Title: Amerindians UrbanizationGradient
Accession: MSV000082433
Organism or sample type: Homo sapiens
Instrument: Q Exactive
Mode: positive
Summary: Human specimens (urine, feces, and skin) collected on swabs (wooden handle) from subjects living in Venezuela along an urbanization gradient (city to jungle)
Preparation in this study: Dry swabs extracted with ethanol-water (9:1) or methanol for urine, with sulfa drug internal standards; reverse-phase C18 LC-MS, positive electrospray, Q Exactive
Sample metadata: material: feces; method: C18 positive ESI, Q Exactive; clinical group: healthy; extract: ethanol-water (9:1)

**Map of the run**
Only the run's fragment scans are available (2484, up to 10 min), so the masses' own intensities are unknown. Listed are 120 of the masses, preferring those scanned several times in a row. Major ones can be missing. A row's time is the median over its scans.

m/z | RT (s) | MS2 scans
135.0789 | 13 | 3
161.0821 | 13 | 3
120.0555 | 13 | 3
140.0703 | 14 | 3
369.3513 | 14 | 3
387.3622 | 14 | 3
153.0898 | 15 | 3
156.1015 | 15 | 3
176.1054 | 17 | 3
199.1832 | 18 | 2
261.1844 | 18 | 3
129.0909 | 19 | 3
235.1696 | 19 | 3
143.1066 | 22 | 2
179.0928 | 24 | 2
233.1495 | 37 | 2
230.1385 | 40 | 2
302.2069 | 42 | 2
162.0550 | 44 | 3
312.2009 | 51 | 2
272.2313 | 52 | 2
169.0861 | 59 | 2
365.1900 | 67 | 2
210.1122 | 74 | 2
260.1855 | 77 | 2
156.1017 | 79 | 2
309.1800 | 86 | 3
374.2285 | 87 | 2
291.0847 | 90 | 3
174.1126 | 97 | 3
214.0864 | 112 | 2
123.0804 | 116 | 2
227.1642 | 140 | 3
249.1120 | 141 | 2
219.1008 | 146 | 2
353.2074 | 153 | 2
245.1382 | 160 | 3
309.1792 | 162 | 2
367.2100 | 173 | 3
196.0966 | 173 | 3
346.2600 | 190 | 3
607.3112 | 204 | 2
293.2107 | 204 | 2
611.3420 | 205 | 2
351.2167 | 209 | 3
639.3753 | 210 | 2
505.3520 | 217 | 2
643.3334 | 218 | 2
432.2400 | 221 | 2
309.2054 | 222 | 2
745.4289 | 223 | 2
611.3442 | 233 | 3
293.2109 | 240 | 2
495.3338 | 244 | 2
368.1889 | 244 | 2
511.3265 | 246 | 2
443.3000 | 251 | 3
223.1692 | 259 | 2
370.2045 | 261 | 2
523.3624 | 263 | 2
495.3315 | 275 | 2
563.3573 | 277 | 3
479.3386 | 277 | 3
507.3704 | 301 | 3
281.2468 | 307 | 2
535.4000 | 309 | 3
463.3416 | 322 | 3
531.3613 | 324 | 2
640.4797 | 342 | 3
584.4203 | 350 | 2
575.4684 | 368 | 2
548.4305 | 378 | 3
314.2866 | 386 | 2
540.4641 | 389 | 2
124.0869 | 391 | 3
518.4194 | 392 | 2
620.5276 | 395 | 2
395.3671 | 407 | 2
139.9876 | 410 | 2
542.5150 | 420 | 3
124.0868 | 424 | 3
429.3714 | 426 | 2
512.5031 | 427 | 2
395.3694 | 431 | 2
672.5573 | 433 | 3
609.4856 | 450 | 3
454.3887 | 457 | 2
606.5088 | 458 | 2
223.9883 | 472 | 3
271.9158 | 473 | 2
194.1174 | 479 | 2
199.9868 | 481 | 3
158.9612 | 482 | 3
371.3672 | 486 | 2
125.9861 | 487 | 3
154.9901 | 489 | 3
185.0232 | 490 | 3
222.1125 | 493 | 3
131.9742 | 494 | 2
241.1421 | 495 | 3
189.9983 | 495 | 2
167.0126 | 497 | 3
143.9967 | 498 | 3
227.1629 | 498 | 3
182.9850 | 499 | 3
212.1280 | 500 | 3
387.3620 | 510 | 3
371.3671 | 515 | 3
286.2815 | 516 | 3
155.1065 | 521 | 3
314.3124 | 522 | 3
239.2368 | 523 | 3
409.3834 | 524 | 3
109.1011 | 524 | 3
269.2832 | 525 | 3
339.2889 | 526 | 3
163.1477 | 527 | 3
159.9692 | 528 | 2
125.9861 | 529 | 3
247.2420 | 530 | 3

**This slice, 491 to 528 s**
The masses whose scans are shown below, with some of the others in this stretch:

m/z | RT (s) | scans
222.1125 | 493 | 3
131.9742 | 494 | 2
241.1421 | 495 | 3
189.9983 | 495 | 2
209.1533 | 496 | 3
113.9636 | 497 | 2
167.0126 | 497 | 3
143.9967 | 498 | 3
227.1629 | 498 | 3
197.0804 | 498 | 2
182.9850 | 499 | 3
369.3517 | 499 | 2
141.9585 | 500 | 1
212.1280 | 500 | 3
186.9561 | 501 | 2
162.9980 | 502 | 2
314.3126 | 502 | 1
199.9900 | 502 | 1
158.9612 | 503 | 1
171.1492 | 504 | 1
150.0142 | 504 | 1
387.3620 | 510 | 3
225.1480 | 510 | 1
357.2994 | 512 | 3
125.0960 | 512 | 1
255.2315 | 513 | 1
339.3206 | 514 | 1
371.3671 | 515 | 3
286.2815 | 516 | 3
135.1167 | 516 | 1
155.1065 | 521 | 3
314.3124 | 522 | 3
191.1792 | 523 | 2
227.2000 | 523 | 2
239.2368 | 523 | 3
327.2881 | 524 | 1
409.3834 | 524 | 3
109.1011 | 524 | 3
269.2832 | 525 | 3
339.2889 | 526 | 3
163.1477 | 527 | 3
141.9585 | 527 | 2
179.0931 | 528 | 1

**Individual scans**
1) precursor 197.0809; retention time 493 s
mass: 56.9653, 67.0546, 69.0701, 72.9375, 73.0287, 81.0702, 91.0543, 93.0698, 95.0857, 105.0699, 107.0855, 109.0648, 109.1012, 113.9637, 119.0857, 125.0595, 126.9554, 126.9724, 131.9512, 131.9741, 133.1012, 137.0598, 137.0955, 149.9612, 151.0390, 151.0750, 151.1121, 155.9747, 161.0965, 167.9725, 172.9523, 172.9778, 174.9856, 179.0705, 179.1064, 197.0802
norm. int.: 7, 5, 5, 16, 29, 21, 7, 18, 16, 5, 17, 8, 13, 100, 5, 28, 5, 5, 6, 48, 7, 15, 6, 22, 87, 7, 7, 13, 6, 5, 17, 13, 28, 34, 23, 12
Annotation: Tentative composition C10H13O4+.

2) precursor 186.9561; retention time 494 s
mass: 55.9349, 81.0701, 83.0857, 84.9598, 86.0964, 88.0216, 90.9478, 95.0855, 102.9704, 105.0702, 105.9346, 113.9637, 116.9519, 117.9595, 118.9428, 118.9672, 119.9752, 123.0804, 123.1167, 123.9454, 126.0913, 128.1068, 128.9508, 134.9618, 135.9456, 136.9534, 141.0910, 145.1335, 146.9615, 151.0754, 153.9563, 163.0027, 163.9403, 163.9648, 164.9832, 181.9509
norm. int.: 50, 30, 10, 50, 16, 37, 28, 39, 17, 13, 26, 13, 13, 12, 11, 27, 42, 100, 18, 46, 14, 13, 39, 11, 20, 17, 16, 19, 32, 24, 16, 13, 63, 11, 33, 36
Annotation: Likely inorganic or metal-containing ion.

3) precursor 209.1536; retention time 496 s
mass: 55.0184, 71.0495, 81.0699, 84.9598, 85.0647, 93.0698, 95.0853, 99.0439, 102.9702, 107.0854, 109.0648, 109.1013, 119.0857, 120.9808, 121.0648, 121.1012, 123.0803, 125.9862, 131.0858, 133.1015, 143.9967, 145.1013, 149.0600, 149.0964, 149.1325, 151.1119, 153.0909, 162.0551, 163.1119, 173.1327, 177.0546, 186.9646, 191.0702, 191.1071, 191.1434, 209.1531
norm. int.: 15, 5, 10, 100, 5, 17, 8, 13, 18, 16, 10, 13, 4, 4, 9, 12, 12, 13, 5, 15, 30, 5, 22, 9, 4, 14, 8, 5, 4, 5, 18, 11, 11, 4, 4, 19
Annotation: C13H21O2+; most likely C13H20O2 as [M+H]+. No structure assigned. Some main peaks are unassigned, so the spectrum may be mixed.

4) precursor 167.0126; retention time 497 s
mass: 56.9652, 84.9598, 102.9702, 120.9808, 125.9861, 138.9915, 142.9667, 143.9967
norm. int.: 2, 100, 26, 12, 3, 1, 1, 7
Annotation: Likely inorganic or metal-containing ion.

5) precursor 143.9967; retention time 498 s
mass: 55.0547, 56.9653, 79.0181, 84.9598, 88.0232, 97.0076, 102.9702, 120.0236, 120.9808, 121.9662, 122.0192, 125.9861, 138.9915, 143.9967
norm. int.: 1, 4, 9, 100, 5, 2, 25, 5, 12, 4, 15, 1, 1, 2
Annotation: Likely inorganic or metal-containing ion.

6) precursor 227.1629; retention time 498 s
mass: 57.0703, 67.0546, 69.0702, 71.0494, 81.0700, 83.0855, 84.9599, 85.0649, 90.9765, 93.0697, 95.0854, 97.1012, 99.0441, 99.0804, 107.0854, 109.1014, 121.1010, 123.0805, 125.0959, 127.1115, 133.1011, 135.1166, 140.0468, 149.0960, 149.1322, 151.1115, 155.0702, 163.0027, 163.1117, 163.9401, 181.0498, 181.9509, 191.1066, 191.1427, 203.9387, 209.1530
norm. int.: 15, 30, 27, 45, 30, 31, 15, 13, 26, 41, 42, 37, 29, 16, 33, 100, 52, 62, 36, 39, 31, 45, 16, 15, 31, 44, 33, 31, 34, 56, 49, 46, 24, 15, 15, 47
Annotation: C13H23O3+; most likely C13H22O3 as [M+H]+. No structure assigned. This scan alone may not settle the call.
Peaks:
209.1530 C13H21O2+
191.1427 C13H19O+
163.1117 C11H15O+
155.0702 C8H11O3+
151.1115 C10H15O+
149.1322 C11H17+
149.0960 C10H13O+
127.1115 C8H15O+
125.0959 C8H13O+
123.0805 C8H11O+
109.1014 C8H13+
107.0854 C8H11+
99.0804 C6H11O+
99.0441 C5H7O2+
97.1012 C7H13+
95.0854 C7H11+
93.0697 C7H9+
85.0649 C5H9O+
83.0855 C6H11+
81.0700 C6H9+
71.0494 C4H7O+
69.0702 C5H9+
67.0546 C5H7+
57.0703 C4H9+

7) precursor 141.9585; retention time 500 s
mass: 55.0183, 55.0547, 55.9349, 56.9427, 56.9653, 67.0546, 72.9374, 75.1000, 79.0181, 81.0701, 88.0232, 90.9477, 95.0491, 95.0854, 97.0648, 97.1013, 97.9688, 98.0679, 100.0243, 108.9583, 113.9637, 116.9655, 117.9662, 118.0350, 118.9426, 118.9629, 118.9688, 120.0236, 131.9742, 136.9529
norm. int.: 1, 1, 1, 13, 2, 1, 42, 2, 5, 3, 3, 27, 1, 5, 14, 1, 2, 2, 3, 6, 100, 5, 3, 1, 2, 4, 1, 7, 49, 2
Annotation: Likely inorganic or metal-containing ion.

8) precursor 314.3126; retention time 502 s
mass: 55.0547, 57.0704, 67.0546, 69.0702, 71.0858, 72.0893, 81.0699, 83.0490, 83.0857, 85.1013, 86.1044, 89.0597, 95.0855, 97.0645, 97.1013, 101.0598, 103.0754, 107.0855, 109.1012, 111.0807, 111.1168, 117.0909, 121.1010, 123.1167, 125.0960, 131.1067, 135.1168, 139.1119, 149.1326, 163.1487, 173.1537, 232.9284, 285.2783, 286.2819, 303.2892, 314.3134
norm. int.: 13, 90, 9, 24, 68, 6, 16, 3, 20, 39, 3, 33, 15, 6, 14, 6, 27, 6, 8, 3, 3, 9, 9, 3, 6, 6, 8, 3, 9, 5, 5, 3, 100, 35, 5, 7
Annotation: Small ions: 109.1012 C8H13+, 107.0855 C8H11+, 97.1013 C7H13+, 95.0855 C7H11+, 89.0597 C4H9O2+, 85.1013 C6H13+, 83.0857 C6H11+, 81.0699 C6H9+, 71.0858 C5H11+, 69.0702 C5H9+, 67.0546 C5H7+, 57.0704 C4H9+, 55.0547 C4H7+. No formula scored well. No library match.

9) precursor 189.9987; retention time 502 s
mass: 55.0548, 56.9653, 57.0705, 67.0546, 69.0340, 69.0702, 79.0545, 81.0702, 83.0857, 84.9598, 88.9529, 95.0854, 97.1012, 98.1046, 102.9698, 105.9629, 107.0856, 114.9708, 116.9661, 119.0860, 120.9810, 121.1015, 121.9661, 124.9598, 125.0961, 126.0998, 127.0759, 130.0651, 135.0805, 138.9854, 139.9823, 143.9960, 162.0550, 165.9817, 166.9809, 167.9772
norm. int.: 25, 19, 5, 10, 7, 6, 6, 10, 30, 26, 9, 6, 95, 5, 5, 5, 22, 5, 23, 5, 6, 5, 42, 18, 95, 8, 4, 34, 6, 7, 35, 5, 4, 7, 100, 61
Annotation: Likely inorganic or metal-containing ion. This scan alone may not settle the call.

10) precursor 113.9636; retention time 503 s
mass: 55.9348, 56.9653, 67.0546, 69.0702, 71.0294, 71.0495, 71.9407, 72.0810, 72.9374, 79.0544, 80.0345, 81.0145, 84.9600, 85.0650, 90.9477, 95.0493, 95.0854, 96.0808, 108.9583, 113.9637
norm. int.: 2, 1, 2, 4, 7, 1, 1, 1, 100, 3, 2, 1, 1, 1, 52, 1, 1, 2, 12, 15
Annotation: Probably not a sample metabolite as such: iron adduct ion, FeC2H4NO+.

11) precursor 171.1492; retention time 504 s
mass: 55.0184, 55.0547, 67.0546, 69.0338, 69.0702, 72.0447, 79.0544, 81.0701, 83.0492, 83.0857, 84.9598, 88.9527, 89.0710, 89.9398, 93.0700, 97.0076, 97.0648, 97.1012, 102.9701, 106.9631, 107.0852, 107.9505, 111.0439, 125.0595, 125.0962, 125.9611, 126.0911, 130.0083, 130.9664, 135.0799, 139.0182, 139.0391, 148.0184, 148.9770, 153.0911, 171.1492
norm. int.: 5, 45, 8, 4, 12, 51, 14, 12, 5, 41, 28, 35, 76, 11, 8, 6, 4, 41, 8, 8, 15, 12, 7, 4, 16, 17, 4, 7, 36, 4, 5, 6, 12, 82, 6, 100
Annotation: C9H19N2O+; most likely C9H18N2O as [M+H]+. No structure assigned.
Peaks:
171.1492 precursor
126.0911 C7H12NO+
125.0962 C8H13O+
107.0852 C8H11+
97.1012 C7H13+
97.0648 C6H9O+
93.0700 C7H9+
89.0710 C3H9N2O+
83.0857 C6H11+
83.0492 C5H7O+
81.0701 C6H9+
79.0544 C6H7+
72.0447 C3H6NO+
69.0702 C5H9+
69.0338 C4H5O+
67.0546 C5H7+
55.0547 C4H7+
55.0184 C3H3O+
Structure candidates for C9H18N2O [M+H]+, most likely first:
3-Cyclohexyl-1,1-dimethylurea, CN(C)C(=O)NC1CCCCC1 0.10
none of these 0.90

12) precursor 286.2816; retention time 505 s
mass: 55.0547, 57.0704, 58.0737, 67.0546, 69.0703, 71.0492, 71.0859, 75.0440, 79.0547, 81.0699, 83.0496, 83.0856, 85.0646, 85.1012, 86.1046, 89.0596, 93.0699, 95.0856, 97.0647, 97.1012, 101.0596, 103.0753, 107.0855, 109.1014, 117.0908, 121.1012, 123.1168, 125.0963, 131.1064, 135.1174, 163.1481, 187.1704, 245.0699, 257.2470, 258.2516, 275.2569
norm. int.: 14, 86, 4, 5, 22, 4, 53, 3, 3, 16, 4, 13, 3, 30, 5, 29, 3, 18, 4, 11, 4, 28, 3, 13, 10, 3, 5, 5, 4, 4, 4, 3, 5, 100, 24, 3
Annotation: Small ions: 85.1012 C6H13+, 83.0856 C6H11+, 81.0699 C6H9+, 71.0859 C5H11+, 69.0703 C5H9+, 67.0546 C5H7+, 57.0704 C4H9+, 55.0547 C4H7+. No formula scored well. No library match.

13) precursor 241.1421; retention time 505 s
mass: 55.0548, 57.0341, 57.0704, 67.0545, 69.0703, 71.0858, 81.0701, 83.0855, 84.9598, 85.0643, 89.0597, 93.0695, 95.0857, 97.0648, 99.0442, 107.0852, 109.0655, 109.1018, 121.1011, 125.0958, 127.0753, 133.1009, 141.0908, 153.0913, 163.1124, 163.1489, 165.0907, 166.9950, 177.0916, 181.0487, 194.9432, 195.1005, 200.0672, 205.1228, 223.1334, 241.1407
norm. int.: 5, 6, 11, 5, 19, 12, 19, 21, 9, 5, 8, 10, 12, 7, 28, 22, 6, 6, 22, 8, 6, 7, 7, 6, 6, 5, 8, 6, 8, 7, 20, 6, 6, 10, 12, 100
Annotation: Mass differences fit C2H6O to 195.1005, C6H10O4 to 95.0857. Tentative formulas, best first: C13H21O4+, score 0.82. If right, neutral C13H20O4, [M+H]+. Under C13H21O4+: fragment formulas: 223.1334 C13H19O3+, 205.1228 C13H17O2+, 195.1005 C11H15O3+, 177.0916 C11H13O2+, 165.0907 C10H13O2+, 163.1489 C12H19+, 163.1124 C11H15O+, 153.0913 C9H13O2+, 141.0908 C8H13O2+, 127.0753 C7H11O2+, 125.0958 C8H13O+, 109.1018 C8H13+, 109.0655 C7H9O+, 107.0852 C8H11+, 99.0442 C5H7O2+, 97.0648 C6H9O+, 95.0857 C7H11+, 93.0695 C7H9+, 89.0597 C4H9O2+, 85.0643 C5H9O+, 83.0855 C6H11+, 81.0701 C6H9+, 71.0858 C5H11+, 69.0703 C5H9+, 67.0545 C5H7+, 57.0704 C4H9+, 57.0341 C3H5O+, 55.0548 C4H7+. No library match. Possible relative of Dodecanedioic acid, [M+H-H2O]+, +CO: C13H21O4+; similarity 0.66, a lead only.

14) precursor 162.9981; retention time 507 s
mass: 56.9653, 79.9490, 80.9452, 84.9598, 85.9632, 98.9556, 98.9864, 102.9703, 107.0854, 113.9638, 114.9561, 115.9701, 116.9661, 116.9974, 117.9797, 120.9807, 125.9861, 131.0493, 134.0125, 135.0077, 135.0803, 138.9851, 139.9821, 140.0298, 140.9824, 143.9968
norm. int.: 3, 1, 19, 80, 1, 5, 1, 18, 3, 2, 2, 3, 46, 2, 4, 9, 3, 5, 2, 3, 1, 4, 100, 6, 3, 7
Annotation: Likely inorganic or metal-containing ion. This scan alone may not settle the call.

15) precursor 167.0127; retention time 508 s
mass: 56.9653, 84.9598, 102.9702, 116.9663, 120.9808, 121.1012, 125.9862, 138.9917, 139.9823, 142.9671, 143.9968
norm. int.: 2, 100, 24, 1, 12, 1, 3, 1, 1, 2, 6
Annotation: Likely inorganic or metal-containing ion.

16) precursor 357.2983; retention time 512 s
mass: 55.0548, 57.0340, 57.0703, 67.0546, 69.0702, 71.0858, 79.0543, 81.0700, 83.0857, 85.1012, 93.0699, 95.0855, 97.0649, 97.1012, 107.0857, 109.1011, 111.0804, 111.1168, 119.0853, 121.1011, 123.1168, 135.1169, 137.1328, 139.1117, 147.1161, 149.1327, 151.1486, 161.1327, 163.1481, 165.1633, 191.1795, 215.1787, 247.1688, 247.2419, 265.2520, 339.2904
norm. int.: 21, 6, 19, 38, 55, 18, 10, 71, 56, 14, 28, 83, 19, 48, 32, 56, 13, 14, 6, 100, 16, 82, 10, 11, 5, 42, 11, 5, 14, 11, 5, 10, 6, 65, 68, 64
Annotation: [M+H]+ of MG 18:1, C21H40O4.
Peaks:
339.2904 C21H39O3+
265.2520 C18H33O+
247.2419 C18H31+
191.1795 C14H23+
165.1633 C12H21+
163.1481 C12H19+
161.1327 C12H17+
151.1486 C11H19+
149.1327 C11H17+
147.1161 C11H15+
139.1117 C9H15O+
137.1328 C10H17+
123.1168 C9H15+
119.0853 C9H11+
111.1168 C8H15+
111.0804 C7H11O+
109.1011 C8H13+
107.0857 C8H11+
97.1012 C7H13+
97.0649 C6H9O+
95.0855 C7H11+
93.0699 C7H9+
85.1012 C6H13+
83.0857 C6H11+
81.0700 C6H9+
79.0543 C6H7+
71.0858 C5H11+
69.0702 C5H9+
67.0546 C5H7+
57.0703 C4H9+
57.0340 C3H5O+
55.0548 C4H7+

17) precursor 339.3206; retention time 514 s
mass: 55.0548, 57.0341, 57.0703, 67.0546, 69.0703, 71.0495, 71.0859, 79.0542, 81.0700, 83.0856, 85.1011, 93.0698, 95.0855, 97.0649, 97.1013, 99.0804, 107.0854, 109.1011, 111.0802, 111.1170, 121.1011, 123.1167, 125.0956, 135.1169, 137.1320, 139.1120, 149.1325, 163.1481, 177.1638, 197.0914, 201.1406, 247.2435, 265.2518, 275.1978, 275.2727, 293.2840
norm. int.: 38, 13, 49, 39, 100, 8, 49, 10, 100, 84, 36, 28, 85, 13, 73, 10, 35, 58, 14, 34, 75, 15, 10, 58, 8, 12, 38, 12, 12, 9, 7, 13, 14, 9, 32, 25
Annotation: Small ions: 137.1320 C10H17+, 123.1167 C9H15+, 111.1170 C8H15+, 109.1011 C8H13+, 107.0854 C8H11+, 97.1013 C7H13+, 95.0855 C7H11+, 93.0698 C7H9+, 85.1011 C6H13+, 83.0856 C6H11+, 81.0700 C6H9+, 79.0542 C6H7+, 71.0859 C5H11+, 69.0703 C5H9+, 67.0546 C5H7+, 57.0703 C4H9+, 57.0341 C3H5O+, 55.0548 C4H7+. No formula scored well. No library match.

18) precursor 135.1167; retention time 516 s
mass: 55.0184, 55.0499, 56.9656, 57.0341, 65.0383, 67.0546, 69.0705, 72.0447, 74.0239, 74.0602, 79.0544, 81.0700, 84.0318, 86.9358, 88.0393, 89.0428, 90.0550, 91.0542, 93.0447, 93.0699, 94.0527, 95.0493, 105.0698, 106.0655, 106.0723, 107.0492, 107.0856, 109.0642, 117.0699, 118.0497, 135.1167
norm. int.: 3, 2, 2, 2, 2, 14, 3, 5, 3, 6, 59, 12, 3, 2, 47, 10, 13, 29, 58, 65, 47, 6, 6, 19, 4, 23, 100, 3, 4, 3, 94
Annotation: Composition C10H15+; not identified further.
Peaks:
107.0856 C8H11+
105.0698 C8H9+
93.0699 C7H9+
91.0542 C7H7+
81.0700 C6H9+
79.0544 C6H7+
67.0546 C5H7+

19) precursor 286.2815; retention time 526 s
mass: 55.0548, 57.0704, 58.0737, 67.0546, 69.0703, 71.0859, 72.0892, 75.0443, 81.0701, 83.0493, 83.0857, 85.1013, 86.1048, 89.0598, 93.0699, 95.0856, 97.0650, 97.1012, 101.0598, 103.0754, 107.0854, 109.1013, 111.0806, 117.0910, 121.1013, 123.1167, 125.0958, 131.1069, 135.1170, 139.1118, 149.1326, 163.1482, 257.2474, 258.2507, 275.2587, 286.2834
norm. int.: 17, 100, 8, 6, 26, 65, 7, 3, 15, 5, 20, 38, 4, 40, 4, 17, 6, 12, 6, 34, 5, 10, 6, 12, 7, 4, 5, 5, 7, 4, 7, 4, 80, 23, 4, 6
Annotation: Tentative composition C18H37O2+. What was isolated is the M+1 isotope of that ion.

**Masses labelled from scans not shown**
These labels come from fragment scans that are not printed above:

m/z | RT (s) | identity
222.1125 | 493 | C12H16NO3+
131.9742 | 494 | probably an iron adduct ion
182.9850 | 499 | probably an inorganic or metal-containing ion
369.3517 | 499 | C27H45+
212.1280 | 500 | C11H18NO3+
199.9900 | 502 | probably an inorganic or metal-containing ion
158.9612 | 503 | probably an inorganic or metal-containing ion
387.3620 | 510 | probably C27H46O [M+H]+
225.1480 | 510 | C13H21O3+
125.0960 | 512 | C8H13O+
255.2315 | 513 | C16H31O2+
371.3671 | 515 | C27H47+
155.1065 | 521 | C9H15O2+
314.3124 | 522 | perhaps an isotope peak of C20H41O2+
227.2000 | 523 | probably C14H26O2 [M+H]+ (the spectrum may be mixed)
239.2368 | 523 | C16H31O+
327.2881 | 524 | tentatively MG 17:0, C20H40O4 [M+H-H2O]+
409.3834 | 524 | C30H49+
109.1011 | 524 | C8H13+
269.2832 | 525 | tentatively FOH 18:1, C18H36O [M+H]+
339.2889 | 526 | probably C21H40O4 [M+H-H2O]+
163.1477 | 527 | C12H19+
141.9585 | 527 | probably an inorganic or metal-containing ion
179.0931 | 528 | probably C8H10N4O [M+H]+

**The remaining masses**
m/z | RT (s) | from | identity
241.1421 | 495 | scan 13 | unknown
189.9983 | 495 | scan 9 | probably an inorganic or metal-containing ion
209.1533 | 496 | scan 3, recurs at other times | probably C13H20O2 [M+H]+ (the spectrum may be mixed) (perhaps background, or a peak's tail)
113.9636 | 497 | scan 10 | probably an iron adduct ion
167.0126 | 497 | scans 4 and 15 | probably an inorganic or metal-containing ion
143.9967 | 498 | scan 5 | probably an inorganic or metal-containing ion
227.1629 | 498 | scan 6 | probably C13H22O3 [M+H]+
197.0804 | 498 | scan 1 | tentatively C10H13O4+
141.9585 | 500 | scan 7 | probably an inorganic or metal-containing ion
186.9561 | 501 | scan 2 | probably an inorganic or metal-containing ion
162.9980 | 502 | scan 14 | probably an inorganic or metal-containing ion
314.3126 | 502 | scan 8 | unknown
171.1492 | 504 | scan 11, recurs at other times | probably C9H18N2O [M+H]+ (perhaps background, or a peak's tail)
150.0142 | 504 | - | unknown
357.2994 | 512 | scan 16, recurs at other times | MG 18:1, C21H40O4 [M+H]+ (perhaps background, or a peak's tail)
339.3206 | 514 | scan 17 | unknown
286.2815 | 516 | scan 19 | perhaps an isotope peak of C18H37O2+
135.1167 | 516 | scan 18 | C10H15+
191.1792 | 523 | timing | probably [M+H-2H2O]+ of the molecule that gives 227.2000 (C14H26O2)

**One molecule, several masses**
- At 523 s, 2 masses probably come from one molecule, C14H26O2: 227.2000 [M+H]+ and 191.1792 [M+H-2H2O]+.